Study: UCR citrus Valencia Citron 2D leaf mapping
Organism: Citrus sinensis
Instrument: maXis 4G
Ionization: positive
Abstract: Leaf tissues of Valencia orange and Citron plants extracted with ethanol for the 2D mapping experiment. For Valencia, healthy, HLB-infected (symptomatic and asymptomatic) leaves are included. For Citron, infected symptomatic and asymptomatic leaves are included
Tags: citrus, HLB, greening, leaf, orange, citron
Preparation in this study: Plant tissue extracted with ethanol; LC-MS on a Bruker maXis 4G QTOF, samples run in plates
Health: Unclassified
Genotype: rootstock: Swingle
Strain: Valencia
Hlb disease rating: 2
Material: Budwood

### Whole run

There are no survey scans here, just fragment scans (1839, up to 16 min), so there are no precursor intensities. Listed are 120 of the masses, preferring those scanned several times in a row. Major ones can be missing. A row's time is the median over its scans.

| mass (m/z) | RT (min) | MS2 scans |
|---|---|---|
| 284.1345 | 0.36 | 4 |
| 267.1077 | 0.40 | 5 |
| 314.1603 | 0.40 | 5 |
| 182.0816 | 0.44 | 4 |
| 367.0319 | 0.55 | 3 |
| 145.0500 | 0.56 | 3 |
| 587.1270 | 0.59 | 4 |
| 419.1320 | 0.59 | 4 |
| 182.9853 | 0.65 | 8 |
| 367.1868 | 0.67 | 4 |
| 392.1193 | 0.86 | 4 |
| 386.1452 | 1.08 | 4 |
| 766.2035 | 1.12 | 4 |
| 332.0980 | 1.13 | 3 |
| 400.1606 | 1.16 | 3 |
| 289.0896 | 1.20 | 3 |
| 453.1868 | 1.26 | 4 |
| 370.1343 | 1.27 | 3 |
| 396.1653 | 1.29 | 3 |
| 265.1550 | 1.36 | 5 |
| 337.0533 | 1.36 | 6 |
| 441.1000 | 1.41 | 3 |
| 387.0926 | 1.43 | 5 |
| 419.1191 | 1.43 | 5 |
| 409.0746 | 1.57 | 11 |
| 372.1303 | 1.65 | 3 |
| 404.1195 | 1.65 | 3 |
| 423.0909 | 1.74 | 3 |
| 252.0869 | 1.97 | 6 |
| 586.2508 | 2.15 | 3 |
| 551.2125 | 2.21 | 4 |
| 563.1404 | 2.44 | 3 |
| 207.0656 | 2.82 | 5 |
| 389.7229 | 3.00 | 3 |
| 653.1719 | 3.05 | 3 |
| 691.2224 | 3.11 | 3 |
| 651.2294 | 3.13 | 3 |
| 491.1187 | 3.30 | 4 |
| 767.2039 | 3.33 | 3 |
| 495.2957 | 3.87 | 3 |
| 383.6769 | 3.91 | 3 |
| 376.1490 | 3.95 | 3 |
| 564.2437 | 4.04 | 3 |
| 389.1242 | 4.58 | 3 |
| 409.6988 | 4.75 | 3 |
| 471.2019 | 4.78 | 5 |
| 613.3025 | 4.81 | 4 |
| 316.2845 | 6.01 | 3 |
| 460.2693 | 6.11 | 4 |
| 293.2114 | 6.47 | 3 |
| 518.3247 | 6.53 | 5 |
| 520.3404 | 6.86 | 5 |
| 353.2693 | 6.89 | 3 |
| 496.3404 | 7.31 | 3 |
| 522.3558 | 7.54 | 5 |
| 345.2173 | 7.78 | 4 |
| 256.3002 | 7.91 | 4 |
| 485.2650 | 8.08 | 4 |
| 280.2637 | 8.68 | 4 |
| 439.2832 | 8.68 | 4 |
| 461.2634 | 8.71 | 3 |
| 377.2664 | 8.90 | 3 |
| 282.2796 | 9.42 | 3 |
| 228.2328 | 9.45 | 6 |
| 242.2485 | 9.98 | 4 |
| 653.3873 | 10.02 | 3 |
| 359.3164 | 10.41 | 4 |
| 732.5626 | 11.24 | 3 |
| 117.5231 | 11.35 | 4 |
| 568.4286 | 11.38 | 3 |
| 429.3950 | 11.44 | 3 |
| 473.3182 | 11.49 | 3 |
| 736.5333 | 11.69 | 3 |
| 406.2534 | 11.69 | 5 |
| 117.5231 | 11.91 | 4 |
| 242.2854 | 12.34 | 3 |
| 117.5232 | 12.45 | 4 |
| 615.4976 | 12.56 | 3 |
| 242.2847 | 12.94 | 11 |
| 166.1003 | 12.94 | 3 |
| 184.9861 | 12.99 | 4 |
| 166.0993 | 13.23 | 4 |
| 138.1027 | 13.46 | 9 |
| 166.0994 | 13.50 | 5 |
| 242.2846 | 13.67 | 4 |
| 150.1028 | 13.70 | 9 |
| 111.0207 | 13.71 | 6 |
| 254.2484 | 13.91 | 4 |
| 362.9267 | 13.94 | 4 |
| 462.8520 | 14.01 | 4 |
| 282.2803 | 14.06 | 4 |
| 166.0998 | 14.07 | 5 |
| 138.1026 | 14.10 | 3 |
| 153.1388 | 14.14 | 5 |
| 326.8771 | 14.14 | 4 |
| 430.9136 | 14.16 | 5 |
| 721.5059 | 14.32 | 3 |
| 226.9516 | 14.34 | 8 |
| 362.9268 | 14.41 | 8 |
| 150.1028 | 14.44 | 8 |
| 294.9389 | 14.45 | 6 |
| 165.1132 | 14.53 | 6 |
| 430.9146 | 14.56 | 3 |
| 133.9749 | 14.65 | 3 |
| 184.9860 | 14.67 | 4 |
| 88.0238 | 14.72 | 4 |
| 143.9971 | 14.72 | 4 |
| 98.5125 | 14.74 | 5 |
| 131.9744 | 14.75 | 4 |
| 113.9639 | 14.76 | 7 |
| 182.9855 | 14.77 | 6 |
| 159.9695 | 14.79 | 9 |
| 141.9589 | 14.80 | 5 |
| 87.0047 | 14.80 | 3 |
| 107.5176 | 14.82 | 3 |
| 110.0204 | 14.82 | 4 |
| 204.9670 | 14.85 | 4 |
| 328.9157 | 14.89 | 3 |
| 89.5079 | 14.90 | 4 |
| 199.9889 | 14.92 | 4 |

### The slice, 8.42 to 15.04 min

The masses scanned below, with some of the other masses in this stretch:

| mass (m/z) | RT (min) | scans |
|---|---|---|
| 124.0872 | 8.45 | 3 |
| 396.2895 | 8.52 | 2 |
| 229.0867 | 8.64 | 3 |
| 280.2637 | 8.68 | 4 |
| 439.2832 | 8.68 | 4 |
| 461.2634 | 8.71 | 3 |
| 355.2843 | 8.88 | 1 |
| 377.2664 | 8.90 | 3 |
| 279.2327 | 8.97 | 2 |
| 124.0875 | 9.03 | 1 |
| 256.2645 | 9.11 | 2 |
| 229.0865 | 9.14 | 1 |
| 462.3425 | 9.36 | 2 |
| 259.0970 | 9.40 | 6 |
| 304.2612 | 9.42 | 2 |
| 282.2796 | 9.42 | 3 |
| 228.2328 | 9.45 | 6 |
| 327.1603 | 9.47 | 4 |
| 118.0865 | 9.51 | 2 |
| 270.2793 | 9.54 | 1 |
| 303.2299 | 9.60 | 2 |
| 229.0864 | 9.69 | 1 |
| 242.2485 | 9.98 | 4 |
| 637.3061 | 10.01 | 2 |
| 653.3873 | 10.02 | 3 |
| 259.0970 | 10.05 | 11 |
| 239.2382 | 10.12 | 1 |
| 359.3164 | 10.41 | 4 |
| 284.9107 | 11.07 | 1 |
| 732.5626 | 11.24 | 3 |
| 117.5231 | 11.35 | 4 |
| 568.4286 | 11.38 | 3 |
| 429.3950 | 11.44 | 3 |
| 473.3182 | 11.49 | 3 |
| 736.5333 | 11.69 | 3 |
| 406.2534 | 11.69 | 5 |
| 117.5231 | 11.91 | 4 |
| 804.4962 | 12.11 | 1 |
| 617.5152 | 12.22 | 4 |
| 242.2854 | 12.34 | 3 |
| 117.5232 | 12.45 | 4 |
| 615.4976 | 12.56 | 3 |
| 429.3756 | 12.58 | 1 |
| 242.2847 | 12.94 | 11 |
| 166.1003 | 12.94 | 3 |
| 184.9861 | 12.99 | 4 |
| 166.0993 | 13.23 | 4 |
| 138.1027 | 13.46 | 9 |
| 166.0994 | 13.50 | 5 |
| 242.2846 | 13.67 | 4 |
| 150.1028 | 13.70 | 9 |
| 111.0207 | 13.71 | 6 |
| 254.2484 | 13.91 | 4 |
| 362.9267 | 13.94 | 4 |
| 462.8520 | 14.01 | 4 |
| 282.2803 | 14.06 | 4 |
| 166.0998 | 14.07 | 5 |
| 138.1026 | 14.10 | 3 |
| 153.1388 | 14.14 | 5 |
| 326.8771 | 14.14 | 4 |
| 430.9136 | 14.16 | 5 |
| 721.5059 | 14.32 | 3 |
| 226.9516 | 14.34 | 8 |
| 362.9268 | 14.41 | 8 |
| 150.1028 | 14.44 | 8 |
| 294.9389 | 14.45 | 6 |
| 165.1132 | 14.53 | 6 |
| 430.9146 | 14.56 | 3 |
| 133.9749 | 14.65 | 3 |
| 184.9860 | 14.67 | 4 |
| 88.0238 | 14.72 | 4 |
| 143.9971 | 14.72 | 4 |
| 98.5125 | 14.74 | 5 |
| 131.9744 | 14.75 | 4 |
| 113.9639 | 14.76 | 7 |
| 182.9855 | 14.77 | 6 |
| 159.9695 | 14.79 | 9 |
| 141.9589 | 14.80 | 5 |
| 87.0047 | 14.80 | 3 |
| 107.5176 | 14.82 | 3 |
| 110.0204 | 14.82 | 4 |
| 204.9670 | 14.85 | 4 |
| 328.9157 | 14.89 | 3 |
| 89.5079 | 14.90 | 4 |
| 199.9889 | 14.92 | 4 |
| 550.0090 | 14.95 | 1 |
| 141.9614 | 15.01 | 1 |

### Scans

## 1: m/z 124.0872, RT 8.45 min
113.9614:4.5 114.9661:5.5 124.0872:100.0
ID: Best ion formula, uncertain: C6H10N3+. This scan alone may not settle the call.

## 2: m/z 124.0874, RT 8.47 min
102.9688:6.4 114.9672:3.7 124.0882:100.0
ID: Best ion formula, uncertain: C6H10N3+. This scan alone may not settle the call.

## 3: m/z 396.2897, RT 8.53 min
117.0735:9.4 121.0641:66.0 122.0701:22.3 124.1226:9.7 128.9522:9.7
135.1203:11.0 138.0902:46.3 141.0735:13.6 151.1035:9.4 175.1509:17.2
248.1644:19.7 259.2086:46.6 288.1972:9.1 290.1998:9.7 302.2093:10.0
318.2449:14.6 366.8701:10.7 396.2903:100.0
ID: Best ion formula, uncertain: C26H38NO2+.

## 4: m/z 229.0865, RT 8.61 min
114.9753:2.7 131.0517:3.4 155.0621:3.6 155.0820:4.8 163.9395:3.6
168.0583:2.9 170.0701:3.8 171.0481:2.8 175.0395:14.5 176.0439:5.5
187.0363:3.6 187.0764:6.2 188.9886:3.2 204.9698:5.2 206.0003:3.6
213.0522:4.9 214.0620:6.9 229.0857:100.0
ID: Composition C14H13O3+; not identified further.

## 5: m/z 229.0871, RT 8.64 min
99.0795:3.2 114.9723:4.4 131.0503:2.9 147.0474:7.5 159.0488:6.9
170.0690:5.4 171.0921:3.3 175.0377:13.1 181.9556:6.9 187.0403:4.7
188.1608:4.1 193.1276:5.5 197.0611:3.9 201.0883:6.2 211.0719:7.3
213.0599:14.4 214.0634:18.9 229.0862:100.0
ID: Composition C14H13O3+; not identified further. This scan alone may not settle the call.

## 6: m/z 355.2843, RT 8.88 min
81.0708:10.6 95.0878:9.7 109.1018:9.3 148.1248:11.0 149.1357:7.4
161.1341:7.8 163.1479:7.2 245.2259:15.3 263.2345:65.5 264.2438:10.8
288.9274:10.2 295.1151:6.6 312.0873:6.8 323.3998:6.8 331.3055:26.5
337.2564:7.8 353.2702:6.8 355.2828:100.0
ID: Best ion formula, uncertain: C21H39O4+.

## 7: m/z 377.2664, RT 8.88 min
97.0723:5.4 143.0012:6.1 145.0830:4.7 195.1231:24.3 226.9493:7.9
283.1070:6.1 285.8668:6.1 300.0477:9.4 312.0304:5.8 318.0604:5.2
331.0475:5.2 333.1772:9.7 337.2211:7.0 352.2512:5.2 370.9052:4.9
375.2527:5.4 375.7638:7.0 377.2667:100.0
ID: Best ion formula, uncertain: C21H38NaO4+. This ion alone may not settle the call.

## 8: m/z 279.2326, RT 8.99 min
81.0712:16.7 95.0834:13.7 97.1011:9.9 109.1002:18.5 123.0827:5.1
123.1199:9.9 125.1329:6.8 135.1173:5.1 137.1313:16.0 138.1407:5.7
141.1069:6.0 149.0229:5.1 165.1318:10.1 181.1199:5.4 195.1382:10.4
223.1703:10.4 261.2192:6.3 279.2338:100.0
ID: Composition C18H31O2+; not identified further.

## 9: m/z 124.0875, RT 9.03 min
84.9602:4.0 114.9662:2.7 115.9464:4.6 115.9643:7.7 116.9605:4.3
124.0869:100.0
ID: Best ion formula, uncertain: C6H10N3+. This scan alone may not settle the call.

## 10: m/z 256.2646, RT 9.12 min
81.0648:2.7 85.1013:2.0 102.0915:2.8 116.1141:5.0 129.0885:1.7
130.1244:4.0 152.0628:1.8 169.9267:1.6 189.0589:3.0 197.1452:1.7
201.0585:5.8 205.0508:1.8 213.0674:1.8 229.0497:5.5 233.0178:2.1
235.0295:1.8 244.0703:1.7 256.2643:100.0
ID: Best ion formula, uncertain: C16H34NO+. This scan alone may not settle the call.

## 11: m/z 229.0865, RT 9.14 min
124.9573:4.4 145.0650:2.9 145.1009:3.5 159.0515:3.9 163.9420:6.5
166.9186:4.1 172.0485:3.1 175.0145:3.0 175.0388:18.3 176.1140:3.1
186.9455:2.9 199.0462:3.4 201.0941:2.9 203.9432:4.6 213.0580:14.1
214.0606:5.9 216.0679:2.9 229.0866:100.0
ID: Best ion formula, uncertain: C14H13O3+.

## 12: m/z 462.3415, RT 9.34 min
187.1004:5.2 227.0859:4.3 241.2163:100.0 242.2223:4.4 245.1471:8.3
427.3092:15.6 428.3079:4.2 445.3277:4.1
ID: Best ion formula, uncertain: C24H48NO7+. This scan alone may not settle the call. (p = 0.80).
Fragment ions: m/z 241.2163 C15H29O2+

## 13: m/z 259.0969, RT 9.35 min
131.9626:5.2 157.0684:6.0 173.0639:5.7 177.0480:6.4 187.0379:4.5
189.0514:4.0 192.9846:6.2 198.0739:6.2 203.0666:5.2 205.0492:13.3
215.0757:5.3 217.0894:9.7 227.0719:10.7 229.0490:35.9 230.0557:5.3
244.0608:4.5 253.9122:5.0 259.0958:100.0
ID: Composition C15H15O4+; not identified further.

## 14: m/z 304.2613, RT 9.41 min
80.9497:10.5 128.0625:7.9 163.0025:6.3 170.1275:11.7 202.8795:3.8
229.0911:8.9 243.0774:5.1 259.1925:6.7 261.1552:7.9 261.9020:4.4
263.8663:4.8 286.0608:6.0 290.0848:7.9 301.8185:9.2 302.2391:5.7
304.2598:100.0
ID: Composition C18H35NNaO+; not identified further. This ion alone may not settle the call.

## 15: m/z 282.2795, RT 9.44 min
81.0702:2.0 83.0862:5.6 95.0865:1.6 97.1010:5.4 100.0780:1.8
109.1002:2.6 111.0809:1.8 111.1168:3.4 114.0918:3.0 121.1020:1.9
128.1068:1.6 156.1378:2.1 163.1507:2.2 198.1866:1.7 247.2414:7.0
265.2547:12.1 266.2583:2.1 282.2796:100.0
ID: Composition C18H36NO+; not identified further. (p = 1.00).
Fragment ions: m/z 81.0702 C6H9+ | m/z 83.0862 C6H11+ (C12H25NO lost) | m/z 95.0865 C7H11+ (C11H25NO lost) | m/z 97.1010 C7H13+ (C11H23NO lost) | m/z 111.0809 C7H11O+ (C11H25N lost) | m/z 111.1168 C8H15+ (C10H21NO lost) | m/z 114.0918 C6H12NO+ (C12H24 lost) | m/z 121.1020 C9H13+ | m/z 128.1068 C7H14NO+ (C11H22 lost) | m/z 156.1378 C9H18NO+ (C9H18 lost) | m/z 247.2414 C18H31+ (H2O + NH3 lost) | m/z 282.2796 C18H36NO+ (precursor)

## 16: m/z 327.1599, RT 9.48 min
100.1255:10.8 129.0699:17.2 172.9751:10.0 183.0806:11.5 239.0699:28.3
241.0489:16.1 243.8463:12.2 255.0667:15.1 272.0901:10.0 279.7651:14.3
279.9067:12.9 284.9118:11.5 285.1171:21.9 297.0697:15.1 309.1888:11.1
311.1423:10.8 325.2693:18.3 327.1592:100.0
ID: C20H23O4+; most likely C20H22O4 as [M+H]+. No structure assigned.

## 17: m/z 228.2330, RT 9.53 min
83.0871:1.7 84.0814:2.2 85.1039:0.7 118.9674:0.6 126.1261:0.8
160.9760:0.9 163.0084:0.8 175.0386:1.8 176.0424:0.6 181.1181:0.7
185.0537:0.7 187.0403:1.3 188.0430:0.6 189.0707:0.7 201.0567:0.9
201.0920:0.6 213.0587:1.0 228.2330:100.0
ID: Best ion formula, uncertain: C14H30NO+. This scan alone may not settle the call.

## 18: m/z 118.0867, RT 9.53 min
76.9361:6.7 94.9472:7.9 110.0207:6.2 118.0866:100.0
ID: Composition C5H12NO2+; not identified further. This scan alone may not settle the call.

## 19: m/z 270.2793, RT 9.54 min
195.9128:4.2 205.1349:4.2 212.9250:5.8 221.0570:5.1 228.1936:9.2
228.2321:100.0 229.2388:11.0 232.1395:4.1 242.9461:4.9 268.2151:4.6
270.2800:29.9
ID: C17H36NO+; most likely C17H35NO as [M+H]+. No structure assigned. This scan alone may not settle the call. (p = 0.89).
Fragment ions: m/z 228.2321 C14H30NO+ (C3H6 lost) | m/z 270.2800 C17H36NO+ (precursor)

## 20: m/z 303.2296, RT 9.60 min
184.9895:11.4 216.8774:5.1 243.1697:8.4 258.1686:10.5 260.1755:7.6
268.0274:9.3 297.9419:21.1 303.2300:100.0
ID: Best ion formula, uncertain: C18H32NaO2+. This ion alone may not settle the call.

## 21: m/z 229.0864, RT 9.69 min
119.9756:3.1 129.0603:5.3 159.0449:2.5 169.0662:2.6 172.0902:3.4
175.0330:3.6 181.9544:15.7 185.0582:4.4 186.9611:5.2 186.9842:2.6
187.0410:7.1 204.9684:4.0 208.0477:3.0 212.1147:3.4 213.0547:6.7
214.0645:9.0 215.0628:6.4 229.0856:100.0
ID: Best ion formula, uncertain: C14H13O3+.

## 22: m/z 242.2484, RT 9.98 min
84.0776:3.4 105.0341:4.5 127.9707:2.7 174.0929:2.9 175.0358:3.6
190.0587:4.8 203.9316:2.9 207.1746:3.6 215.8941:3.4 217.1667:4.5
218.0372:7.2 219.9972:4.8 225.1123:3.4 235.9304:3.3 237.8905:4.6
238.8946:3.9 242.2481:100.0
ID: Best ion formula, uncertain: C15H32NO+. This scan alone may not settle the call.

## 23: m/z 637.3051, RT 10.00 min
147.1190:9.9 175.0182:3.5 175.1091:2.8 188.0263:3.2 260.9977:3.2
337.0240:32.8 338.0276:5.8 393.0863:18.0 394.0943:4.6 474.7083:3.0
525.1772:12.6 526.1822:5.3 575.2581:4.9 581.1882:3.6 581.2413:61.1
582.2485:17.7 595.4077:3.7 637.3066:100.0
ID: Best ion formula, uncertain: C33H51O8P2+.

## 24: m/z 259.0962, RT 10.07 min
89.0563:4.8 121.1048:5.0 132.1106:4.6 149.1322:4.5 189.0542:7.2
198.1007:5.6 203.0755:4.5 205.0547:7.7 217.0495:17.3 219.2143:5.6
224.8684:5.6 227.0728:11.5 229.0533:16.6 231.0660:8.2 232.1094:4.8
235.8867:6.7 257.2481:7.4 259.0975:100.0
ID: Composition C15H15O4+; not identified further. This scan alone may not settle the call.

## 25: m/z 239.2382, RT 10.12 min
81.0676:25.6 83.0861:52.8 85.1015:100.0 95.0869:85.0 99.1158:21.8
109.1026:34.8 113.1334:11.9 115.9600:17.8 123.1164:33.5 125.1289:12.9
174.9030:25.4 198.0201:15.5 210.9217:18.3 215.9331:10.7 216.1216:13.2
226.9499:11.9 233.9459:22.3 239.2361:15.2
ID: Fragments with one fitting formula: 123.1164 C9H15+, 85.1015 C6H13+, 83.0861 C6H11+.

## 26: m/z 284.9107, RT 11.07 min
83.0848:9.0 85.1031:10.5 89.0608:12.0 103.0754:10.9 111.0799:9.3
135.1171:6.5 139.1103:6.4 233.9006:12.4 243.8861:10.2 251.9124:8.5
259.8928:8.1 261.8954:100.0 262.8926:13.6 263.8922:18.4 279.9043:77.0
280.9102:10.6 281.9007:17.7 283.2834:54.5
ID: Unassigned.

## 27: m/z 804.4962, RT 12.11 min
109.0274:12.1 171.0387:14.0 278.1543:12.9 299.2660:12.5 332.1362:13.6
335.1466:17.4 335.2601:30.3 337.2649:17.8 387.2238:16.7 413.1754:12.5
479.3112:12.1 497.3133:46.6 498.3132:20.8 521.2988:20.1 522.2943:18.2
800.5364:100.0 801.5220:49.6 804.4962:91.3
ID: Unknown.

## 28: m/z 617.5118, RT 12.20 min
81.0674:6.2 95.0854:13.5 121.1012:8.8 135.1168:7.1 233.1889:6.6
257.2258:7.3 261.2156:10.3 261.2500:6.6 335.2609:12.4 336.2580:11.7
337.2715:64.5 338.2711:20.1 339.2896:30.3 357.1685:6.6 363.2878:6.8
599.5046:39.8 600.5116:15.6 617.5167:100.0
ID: Fragments with one fitting formula: 135.1168 C10H15+, 121.1012 C9H13+, 95.0854 C7H11+.

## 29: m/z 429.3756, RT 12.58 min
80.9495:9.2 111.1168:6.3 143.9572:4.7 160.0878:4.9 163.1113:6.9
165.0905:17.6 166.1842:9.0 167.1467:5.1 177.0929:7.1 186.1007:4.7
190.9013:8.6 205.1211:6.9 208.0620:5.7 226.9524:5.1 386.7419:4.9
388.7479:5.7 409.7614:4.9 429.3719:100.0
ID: Fragments with one fitting formula: 111.1168 C8H15+.

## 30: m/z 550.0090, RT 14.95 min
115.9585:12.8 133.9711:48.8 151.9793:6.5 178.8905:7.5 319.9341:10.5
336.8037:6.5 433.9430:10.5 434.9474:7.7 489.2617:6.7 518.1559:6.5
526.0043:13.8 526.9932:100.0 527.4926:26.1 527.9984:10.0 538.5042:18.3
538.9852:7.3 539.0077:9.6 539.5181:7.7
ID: Likely inorganic or metal-containing ion. (p = 0.65)

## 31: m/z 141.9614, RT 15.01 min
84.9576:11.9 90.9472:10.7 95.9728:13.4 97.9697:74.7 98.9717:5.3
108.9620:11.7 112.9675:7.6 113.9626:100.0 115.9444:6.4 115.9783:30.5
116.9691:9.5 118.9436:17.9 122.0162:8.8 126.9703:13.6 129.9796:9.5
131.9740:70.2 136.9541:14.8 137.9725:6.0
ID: Likely inorganic or metal-containing ion. (p = 0.80)

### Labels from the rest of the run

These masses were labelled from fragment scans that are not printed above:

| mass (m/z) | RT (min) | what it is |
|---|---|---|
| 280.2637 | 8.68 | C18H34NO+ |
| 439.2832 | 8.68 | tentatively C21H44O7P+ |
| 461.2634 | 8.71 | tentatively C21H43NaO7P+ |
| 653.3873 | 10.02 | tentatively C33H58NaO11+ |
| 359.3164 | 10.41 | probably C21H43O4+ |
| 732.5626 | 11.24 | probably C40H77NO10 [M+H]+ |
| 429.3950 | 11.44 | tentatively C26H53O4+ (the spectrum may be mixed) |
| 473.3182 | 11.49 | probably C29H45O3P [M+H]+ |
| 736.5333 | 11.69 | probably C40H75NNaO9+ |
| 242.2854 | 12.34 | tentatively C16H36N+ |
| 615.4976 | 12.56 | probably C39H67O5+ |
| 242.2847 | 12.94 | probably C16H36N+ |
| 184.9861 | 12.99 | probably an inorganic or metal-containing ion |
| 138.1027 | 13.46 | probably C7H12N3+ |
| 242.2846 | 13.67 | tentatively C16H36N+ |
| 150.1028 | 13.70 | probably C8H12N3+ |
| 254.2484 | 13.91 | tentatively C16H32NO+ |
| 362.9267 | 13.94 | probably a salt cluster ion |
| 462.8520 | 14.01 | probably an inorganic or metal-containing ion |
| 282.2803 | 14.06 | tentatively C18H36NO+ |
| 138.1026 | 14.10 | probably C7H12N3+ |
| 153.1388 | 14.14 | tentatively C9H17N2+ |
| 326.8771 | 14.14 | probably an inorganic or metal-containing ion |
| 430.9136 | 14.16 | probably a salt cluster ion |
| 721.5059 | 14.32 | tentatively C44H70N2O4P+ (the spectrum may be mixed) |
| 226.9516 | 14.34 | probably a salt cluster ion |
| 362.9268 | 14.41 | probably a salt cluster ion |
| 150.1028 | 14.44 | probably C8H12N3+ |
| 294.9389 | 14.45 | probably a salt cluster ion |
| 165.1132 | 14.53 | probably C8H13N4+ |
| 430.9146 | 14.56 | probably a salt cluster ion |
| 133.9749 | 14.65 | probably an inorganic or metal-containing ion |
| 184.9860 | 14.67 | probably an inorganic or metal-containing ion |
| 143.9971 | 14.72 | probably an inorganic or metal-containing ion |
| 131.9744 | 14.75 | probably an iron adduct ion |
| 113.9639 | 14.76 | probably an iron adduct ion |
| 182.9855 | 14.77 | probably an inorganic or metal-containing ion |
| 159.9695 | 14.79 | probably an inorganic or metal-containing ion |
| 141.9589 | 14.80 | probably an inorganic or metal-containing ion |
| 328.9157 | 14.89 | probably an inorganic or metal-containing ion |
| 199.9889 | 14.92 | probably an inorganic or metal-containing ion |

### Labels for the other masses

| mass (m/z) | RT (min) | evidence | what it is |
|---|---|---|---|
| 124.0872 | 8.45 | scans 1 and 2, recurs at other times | tentatively C6H10N3+ (perhaps background, or a peak's tail) |
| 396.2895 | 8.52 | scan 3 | tentatively C26H38NO2+ |
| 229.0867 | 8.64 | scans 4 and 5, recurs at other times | probably C14H13O3+ (perhaps background, or a peak's tail) |
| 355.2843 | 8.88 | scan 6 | tentatively C21H39O4+ |
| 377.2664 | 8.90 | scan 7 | tentatively C21H38NaO4+ |
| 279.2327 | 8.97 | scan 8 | probably C18H31O2+ |
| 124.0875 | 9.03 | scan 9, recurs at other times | tentatively C6H10N3+ (perhaps background, or a peak's tail) |
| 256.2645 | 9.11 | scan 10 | tentatively C16H34NO+ |
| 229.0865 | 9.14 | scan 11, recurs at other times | tentatively C14H13O3+ (perhaps background, or a peak's tail) |
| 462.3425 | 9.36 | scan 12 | tentatively C24H48NO7+ |
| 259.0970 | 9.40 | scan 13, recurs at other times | probably C15H15O4+ (perhaps background, or a peak's tail) |
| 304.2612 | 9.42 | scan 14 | probably C18H35NNaO+ |
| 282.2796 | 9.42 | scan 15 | C18H36NO+ |
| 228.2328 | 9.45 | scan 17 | tentatively C14H30NO+ |
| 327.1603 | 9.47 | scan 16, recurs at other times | probably C20H22O4 [M+H]+ (perhaps background, or a peak's tail) |
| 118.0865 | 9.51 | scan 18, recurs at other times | probably C5H12NO2+ (perhaps background, or a peak's tail) |
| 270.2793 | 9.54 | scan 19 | probably C17H35NO [M+H]+ |
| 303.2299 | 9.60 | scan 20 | tentatively C18H32NaO2+ |
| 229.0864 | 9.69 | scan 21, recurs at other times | tentatively C14H13O3+ (perhaps background, or a peak's tail) |
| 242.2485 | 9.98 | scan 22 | tentatively C15H32NO+ |
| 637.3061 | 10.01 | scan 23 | tentatively C33H51O8P2+ |
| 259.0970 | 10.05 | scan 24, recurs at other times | probably C15H15O4+ (perhaps background, or a peak's tail) |
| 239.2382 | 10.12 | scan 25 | unassigned |
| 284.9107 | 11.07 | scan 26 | unassigned |
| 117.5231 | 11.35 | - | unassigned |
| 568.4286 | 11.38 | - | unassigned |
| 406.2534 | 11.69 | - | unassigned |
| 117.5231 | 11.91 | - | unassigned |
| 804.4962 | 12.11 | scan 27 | unassigned |
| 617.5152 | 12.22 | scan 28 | unassigned |
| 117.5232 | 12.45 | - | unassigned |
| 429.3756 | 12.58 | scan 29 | unassigned |
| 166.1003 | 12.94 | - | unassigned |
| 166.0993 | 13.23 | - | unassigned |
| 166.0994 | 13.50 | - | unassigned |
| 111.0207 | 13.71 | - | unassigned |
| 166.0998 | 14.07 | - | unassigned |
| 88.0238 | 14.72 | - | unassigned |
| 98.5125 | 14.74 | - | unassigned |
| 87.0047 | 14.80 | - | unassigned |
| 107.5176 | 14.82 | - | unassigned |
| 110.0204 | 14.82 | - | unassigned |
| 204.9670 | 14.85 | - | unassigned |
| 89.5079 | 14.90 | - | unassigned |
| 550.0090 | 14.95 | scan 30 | probably an inorganic or metal-containing ion |
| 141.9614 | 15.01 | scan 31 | probably an inorganic or metal-containing ion |